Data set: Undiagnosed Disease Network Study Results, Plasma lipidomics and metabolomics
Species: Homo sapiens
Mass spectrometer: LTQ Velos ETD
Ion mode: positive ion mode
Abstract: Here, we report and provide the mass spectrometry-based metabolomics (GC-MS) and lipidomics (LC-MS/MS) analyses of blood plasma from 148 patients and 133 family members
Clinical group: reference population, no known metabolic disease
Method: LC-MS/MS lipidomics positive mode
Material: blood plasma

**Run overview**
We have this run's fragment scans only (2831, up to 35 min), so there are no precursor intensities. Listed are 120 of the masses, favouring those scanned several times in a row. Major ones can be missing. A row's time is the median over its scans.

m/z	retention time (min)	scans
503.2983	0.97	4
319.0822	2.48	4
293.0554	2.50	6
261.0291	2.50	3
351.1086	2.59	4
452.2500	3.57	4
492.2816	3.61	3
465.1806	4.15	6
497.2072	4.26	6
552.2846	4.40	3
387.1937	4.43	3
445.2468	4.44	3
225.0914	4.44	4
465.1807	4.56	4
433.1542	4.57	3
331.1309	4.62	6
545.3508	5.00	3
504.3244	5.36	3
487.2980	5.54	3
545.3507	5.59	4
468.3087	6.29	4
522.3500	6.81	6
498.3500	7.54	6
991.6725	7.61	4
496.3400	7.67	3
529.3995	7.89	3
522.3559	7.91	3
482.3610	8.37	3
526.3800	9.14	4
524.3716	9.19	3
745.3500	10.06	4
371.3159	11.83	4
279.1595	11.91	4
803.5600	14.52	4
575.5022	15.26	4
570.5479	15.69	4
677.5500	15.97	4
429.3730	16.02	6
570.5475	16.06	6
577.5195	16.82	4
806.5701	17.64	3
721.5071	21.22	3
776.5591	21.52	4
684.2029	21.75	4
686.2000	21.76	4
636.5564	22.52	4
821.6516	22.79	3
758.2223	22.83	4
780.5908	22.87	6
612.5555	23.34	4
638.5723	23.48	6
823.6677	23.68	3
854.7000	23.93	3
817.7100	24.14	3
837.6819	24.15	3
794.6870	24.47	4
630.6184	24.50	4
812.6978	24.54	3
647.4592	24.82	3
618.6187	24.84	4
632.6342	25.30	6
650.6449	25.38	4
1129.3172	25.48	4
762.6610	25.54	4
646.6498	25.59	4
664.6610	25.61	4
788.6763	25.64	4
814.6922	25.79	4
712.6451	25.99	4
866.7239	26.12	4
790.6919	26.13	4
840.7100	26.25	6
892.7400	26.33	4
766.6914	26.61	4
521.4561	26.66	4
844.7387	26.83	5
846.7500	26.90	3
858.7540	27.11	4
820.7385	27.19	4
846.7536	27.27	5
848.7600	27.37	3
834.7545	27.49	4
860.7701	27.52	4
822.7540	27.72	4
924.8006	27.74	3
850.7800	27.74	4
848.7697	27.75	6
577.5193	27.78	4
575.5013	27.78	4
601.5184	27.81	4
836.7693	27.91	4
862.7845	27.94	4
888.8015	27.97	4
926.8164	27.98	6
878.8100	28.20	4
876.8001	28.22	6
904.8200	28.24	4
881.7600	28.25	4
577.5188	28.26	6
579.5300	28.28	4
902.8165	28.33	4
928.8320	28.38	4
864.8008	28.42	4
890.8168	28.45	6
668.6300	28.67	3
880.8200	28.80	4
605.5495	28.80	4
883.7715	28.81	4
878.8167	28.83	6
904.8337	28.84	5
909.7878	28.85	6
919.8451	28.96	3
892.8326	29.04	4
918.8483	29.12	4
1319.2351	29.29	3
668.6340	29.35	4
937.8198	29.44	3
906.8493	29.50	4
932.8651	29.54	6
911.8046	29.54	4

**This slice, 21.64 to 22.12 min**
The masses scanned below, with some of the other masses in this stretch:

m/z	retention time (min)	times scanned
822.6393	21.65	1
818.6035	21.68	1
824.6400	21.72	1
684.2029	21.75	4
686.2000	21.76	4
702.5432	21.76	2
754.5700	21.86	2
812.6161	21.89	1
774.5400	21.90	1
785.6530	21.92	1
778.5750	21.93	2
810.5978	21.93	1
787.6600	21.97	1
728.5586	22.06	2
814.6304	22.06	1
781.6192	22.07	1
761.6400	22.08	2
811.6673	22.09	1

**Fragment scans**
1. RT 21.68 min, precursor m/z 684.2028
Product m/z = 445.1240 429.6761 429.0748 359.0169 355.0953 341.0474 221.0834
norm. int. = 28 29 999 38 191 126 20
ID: Reads as siloxane background ion. This scan alone may not settle the call. Estimated probability 0.93.

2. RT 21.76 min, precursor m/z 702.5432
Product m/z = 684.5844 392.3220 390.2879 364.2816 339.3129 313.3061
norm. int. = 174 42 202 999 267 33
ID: Tentative composition C39H77NO7P+. This scan alone may not settle the call.

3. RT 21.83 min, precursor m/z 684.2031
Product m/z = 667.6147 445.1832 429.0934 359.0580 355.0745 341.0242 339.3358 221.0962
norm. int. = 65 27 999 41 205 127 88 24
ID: Reads as siloxane background ion. This scan alone may not settle the call. Estimated probability 0.93.

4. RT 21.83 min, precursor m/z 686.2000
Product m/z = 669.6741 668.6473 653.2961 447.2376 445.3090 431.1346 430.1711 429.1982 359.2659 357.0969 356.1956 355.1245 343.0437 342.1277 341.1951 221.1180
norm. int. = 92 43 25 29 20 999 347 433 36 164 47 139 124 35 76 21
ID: Reads as siloxane background ion. This scan alone may not settle the call. Estimated probability 0.93.

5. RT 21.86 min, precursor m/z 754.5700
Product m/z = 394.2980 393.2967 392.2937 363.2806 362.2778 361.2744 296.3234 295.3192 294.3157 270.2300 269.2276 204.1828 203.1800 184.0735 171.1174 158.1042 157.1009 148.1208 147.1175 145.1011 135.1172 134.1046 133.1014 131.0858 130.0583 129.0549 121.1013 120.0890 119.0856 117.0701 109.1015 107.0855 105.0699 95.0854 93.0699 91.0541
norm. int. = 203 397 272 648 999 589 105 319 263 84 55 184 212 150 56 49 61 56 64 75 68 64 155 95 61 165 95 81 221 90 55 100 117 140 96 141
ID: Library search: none. No confident formula. Low-mass fragments fit 133.1014 C10H13+, 129.0549 C6H9O3+, 119.0856 C9H11+, 95.0854 C7H11+, 91.0541 C7H7+.

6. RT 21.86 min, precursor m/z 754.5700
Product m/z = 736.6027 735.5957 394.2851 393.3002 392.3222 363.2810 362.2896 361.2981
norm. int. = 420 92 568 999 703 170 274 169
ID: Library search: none. Tentative formulas, best first: C41H82NNaO7P+, score 0.34.

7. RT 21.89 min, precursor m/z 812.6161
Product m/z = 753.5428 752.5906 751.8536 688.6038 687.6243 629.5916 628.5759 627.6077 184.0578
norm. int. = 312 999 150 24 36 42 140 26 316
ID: Composition C46H87NO8P+; not identified further. This scan alone may not settle the call.

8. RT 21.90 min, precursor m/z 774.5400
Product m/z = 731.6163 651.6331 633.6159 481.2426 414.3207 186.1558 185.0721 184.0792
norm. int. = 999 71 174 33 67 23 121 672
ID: Tentative composition C43H78NNaO7P+. This scan alone may not settle the call. Some main peaks are unassigned, so the spectrum may be mixed.

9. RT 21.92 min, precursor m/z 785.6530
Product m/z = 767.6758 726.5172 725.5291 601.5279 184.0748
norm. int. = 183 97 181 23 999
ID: sphingomyelin; SM 40:2;O2; C45H89N2O6P; [M+H]+. Sum composition; the individual chains are not resolved.

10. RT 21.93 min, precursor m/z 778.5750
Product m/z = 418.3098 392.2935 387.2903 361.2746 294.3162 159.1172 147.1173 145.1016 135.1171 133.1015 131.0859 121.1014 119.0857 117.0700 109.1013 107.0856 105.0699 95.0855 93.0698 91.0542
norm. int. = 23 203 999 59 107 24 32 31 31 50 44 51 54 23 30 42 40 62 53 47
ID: Composition C45H81NO7P+; not identified further. Estimated probability 1.00.

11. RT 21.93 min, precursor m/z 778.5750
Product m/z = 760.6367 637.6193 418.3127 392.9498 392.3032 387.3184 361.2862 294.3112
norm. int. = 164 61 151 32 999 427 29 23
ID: Composition C45H81NO7P+; not identified further. This scan alone may not settle the call.

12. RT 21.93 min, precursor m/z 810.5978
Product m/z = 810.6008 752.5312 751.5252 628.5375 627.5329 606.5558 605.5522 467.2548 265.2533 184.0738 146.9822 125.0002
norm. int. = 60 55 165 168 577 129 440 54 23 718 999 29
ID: Composition C44H86NNaO8P+; not identified further. This scan alone may not settle the call. Estimated probability 0.92.

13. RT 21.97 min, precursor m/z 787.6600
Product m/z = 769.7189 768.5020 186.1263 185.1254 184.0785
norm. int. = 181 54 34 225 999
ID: Tentative composition C45H90N2O6P+. What was isolated is the M+2 isotope of that ion.

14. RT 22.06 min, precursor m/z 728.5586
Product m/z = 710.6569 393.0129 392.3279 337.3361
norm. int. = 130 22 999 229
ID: Composition C41H79NO7P+; not identified further. This scan alone may not settle the call. Estimated probability 0.97.

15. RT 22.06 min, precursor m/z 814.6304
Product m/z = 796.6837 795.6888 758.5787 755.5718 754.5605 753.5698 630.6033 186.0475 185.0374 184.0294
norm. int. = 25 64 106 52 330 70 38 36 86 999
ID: Tentative composition C46H89NO8P+. This scan alone may not settle the call. Estimated probability 0.69.

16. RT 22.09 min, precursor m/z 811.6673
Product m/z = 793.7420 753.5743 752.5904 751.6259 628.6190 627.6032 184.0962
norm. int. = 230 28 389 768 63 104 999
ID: Probably SM 42:3;O2, C47H91N2O6P, as [M+H]+. This scan alone may not settle the call. Estimated probability 0.73.

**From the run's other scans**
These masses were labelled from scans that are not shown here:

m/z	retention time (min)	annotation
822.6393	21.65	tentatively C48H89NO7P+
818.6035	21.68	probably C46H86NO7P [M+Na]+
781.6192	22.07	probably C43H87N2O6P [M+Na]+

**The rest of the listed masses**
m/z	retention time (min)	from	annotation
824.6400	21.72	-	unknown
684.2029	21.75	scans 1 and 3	probably a siloxane background ion
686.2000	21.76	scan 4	probably a siloxane background ion
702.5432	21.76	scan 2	tentatively C39H77NO7P+
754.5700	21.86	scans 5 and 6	unknown
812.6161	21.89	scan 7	probably C46H87NO8P+
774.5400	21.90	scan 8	tentatively C43H78NNaO7P+ (the spectrum may be mixed)
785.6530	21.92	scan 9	SM 40:2;O2, C45H89N2O6P [M+H]+
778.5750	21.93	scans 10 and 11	C45H81NO7P+
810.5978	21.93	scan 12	probably C44H86NNaO8P+
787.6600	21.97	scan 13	perhaps an isotope peak of C45H90N2O6P+
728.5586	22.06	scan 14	probably C41H79NO7P+
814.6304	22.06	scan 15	tentatively C46H89NO8P+
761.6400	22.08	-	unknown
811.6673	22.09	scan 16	likely SM 42:3;O2, C47H91N2O6P [M+H]+